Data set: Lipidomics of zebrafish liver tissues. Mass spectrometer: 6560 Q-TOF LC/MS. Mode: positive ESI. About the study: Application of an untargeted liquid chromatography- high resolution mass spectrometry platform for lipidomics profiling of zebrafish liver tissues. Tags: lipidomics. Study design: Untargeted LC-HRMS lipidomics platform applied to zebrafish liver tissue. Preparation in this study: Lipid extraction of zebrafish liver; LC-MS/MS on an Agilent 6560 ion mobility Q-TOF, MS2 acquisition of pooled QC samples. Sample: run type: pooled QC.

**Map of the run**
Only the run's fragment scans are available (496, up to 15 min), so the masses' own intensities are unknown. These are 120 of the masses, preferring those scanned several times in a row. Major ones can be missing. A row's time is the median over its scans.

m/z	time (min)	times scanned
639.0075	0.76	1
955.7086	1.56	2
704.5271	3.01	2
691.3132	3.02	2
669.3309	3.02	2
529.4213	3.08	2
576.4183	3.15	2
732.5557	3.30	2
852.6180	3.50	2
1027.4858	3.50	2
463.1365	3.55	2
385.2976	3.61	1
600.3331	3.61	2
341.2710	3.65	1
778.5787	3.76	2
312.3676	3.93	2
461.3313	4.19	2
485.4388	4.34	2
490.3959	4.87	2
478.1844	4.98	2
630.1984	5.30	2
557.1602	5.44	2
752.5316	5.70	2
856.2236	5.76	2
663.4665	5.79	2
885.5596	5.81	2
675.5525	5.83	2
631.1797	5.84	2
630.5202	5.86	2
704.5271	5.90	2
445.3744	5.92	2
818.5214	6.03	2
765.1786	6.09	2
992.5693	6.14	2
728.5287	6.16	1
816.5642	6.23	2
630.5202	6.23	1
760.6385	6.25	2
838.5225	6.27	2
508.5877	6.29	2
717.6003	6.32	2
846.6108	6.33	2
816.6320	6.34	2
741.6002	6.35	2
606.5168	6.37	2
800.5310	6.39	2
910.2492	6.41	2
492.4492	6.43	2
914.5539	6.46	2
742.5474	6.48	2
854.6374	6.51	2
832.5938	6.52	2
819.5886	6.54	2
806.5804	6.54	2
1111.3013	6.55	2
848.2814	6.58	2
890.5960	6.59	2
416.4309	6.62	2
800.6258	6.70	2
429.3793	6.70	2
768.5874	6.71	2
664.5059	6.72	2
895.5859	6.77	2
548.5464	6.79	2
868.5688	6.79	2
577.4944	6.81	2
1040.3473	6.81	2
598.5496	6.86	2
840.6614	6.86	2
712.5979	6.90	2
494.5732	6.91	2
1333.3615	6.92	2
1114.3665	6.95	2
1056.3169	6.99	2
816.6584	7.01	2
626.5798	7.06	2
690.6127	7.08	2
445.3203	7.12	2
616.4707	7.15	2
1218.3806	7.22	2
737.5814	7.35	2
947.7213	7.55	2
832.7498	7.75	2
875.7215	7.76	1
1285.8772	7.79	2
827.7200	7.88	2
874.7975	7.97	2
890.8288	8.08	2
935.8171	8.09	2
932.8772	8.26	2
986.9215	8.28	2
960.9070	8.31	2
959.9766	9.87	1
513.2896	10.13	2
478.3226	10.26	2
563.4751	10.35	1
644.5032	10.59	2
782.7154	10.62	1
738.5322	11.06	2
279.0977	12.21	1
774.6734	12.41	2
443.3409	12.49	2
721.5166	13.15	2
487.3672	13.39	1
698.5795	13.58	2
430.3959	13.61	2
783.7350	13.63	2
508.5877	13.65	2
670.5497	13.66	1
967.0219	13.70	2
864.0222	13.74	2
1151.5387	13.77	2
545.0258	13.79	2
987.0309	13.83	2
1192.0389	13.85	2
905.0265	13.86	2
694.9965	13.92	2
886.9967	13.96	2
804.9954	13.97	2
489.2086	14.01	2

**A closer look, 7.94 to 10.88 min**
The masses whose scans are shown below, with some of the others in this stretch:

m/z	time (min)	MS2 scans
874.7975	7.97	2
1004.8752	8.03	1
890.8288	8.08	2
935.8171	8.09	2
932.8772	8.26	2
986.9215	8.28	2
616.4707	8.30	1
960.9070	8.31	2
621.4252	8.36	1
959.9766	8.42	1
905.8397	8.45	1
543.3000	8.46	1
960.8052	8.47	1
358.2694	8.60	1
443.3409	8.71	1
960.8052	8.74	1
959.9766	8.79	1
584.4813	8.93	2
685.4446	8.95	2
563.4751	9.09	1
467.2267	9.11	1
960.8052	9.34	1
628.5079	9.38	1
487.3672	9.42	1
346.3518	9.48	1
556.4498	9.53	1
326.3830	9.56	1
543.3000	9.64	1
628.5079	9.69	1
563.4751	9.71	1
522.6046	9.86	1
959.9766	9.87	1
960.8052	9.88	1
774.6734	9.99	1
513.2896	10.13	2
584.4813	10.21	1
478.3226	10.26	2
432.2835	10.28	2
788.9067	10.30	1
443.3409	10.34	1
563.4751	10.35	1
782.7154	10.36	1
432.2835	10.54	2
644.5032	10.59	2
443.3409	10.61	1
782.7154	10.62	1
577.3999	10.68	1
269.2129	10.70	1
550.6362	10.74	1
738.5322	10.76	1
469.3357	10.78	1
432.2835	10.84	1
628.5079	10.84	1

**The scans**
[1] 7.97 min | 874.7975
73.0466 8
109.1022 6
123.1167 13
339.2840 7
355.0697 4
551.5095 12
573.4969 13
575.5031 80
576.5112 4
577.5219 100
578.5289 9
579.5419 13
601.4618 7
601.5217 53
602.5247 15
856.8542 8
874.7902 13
Lipid: TG 52:3 (C55H100O6, [M+NH4]+).

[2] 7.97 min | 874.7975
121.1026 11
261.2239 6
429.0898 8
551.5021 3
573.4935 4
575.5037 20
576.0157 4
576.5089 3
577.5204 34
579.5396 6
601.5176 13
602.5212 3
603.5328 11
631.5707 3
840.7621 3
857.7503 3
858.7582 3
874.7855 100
[M+NH4]+ of TG 52:3, C55H100O6 (rule-based lipid annotation).

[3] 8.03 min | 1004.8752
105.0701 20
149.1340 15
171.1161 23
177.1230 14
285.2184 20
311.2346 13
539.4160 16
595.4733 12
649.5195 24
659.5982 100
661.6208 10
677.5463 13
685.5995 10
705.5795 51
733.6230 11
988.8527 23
Level 3: TG 62:8 | C65H110O6 | [M+NH4]+.

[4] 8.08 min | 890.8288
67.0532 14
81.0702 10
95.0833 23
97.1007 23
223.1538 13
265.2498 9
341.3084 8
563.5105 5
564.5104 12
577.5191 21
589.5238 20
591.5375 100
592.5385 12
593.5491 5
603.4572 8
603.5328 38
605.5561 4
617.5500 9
Ion formula C56H108NO6+; adduct and structure open. Class: Glycerolipids.

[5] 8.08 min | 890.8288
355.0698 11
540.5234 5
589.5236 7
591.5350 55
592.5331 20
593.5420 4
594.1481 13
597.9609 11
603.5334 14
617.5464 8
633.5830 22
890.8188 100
Best ion formula, uncertain: C56H108NO6+. Class: Glycerolipids.

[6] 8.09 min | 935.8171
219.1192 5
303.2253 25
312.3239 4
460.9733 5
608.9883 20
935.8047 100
Best ion formula, uncertain: C61H107O6+. This scan alone may not settle the call.

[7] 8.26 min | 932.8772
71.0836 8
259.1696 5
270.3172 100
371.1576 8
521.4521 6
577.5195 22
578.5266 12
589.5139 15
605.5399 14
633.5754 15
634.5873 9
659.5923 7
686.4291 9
Ion formula C59H114NO6+; adduct and structure open. This scan alone may not settle the call.

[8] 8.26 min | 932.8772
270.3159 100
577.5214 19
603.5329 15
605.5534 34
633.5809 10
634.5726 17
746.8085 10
Best ion formula, uncertain: C59H114NO6+. This scan alone may not settle the call.

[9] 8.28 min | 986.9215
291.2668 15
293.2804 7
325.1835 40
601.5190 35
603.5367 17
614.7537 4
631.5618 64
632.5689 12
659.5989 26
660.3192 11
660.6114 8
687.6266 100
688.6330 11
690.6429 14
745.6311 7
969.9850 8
Ion formula C63H120NO6+; adduct and structure open. Class: Glycerolipids.

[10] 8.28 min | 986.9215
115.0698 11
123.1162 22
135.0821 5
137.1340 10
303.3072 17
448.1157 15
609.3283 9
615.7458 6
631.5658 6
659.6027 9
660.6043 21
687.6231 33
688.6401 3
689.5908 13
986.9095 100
Ion formula C63H120NO6+; adduct and structure open. This scan alone may not settle the call.

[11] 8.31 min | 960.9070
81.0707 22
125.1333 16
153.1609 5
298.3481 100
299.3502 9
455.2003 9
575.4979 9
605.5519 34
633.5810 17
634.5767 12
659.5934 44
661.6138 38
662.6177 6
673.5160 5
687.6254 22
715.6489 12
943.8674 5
Ion formula C61H118NO6+; adduct and structure open.

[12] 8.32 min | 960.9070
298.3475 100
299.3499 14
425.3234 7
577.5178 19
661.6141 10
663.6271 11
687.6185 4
Ion formula C61H118NO6+; adduct and structure open.

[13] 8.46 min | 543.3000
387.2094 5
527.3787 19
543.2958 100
Best ion formula, uncertain: C29H44NaO8+. This ion alone may not settle the call.

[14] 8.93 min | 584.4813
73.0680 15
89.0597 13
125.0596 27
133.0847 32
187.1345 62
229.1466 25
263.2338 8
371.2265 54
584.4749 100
Best ion formula, uncertain: C30H66NO9+. This scan alone may not settle the call.

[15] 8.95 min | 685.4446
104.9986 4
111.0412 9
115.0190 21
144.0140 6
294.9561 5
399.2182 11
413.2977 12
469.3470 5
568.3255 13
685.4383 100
Best ion formula, uncertain: C42H63NaO4P+. This ion alone may not settle the call.

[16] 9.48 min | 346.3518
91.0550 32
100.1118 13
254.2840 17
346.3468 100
Best ion formula, uncertain: C24H44N+.
Structure candidates for C24H44N [M]+, most likely first:
benzyl-dimethyl-pentadecylazanium, CCCCCCCCCCCCCCC[N+](C)(C)Cc1ccccc1, p=0.37
benzyl-butyl-dodecyl-methylazanium, CCCCCCCCCCCC[N+](C)(CCCC)Cc1ccccc1, p=0.05
benzyl-bis(2-ethylhexyl)-methylazanium, CCCCC(CC)C[N+](C)(Cc1ccccc1)CC(CC)CCCC, p=0.04
other, p=0.54

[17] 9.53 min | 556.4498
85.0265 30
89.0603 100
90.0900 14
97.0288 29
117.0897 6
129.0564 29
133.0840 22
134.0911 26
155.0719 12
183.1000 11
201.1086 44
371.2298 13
By mass alone: 97.0288 C5H5O2+, 89.0603 C4H9O2+. Commonly read as 89.0603 (polyethylene glycol unit), though other structures fit.

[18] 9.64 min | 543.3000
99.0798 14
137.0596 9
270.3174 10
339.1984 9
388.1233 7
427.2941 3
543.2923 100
Best ion formula, uncertain: C29H44NaO8+. This ion alone may not settle the call.

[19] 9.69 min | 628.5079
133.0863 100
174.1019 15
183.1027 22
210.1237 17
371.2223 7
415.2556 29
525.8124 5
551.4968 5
By mass alone: 174.1019 C10H12N3+, 133.0863 C6H13O3+. Commonly read as 133.0863 (polyethylene glycol unit), though other structures fit.

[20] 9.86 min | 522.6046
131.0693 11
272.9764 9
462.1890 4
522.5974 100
Best ion formula, uncertain: C36H76N+. This scan alone may not settle the call.

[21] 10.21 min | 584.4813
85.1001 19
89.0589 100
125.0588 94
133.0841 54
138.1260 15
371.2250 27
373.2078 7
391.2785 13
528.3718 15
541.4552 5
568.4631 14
Best ion formula, uncertain: C30H66NO9+.
Structure candidates for C30H62O9 [M+NH4]+, most likely first:
CCCCCCCCCCCCCCOCCOCCOCCOCCOCCOCCOCCOCCO, p=0.10
other, p=0.90

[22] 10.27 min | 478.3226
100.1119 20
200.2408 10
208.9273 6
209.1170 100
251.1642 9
By mass alone: 100.1119 C6H14N+. Tentative formulas, best first: C24H48NO6S+ 0.16.

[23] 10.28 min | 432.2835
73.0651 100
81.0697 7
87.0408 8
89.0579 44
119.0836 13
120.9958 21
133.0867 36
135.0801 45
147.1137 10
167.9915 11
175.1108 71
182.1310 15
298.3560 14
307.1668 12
[M+NH4]+ of C18H38O10; a weak lead is Nonaethylene glycol, OCCOCCOCCOCCOCCOCCOCCOCCOCCO or something close to it. The call may need more than this one scan.
Structure candidates for C18H38O10 [M+NH4]+, most likely first:
Nonaethylene glycol, OCCOCCOCCOCCOCCOCCOCCOCCOCCO, p=0.48
other, p=0.52

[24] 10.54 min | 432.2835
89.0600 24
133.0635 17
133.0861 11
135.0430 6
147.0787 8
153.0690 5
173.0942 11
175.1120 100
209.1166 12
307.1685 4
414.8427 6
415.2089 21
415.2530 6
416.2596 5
By mass alone: 133.0861 C6H13O3+, 89.0600 C4H9O2+. Commonly read as 89.0600 (polyethylene glycol unit), though other structures fit.

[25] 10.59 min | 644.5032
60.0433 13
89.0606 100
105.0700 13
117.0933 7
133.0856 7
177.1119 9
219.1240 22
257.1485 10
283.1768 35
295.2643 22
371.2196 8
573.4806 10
By mass alone: 105.0700 C8H9+, 89.0606 C4H9O2+, 60.0433 C2H6NO+. Commonly read as 89.0606 (polyethylene glycol unit), though other structures fit.

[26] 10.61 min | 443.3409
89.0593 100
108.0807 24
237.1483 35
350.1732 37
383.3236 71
By mass alone: 108.0807 C7H10N+, 89.0593 C4H9O2+. Commonly read as 89.0593 (polyethylene glycol unit), though other structures fit.

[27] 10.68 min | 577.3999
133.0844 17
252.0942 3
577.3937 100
Best ion formula, uncertain: C28H58NaO10+. This ion alone may not settle the call.

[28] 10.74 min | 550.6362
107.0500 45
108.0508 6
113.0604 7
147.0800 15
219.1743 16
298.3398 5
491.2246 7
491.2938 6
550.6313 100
Best ion formula, uncertain: C38H80N+. This scan alone may not settle the call.

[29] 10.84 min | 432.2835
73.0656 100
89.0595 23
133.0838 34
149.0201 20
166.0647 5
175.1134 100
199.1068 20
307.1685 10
By mass alone: 89.0595 C4H9O2+, 73.0656 C4H9O+. Commonly read as 89.0595 (polyethylene glycol unit), though other structures fit.

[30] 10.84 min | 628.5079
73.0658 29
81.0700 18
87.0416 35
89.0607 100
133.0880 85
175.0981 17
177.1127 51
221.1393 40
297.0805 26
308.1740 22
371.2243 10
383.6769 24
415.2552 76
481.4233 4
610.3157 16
Best ion formula, uncertain: C32H70NO10+.

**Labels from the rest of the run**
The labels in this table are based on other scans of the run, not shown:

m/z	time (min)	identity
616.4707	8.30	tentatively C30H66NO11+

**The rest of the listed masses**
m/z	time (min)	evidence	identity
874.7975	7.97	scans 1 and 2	TG 52:3, C55H100O6 [M+NH4]+
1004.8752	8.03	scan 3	TG 62:8, C65H110O6 [M+NH4]+
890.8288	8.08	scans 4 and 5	C56H108NO6+
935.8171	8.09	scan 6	tentatively C61H107O6+
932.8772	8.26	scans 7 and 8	probably C59H114NO6+
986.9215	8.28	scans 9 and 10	C63H120NO6+
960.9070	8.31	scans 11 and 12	C61H118NO6+
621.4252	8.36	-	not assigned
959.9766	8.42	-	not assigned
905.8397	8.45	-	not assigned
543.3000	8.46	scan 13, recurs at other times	tentatively C29H44NaO8+ (perhaps background, or a peak's tail)
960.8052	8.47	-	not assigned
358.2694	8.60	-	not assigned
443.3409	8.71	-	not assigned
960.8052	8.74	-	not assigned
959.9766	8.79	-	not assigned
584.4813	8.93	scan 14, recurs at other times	tentatively C30H66NO9+ (perhaps background, or a peak's tail)
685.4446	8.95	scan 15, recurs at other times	tentatively C42H63NaO4P+ (perhaps background, or a peak's tail)
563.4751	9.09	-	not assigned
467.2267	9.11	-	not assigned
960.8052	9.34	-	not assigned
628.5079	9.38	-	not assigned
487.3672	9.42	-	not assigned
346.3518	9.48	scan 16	tentatively C24H44N+
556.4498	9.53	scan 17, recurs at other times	not assigned (perhaps background, or a peak's tail)
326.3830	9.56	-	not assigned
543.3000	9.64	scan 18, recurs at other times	tentatively C29H44NaO8+ (perhaps background, or a peak's tail)
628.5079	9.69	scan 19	not assigned
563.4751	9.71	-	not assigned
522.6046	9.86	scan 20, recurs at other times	tentatively C36H76N+ (perhaps background, or a peak's tail)
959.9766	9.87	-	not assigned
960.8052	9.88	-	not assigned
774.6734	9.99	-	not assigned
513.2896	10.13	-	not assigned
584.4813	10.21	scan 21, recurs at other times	tentatively C30H66NO9+ (perhaps background, or a peak's tail)
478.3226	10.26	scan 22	not assigned
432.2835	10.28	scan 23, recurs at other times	tentatively Nonaethylene glycol or an isomer, C18H38O10 [M+NH4]+, usually a lab contaminant (perhaps background, or a peak's tail)
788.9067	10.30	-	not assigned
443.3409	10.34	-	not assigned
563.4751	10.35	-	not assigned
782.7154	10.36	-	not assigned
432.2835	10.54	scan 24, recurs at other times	not assigned (perhaps background, or a peak's tail)
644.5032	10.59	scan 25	not assigned
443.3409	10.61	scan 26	not assigned
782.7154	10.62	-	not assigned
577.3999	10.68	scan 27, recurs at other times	tentatively C28H58NaO10+ (perhaps background, or a peak's tail)
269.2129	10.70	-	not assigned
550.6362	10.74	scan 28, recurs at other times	tentatively C38H80N+ (perhaps background, or a peak's tail)
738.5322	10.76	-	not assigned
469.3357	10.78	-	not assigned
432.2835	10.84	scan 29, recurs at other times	not assigned (perhaps background, or a peak's tail)
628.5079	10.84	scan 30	tentatively C32H70NO10+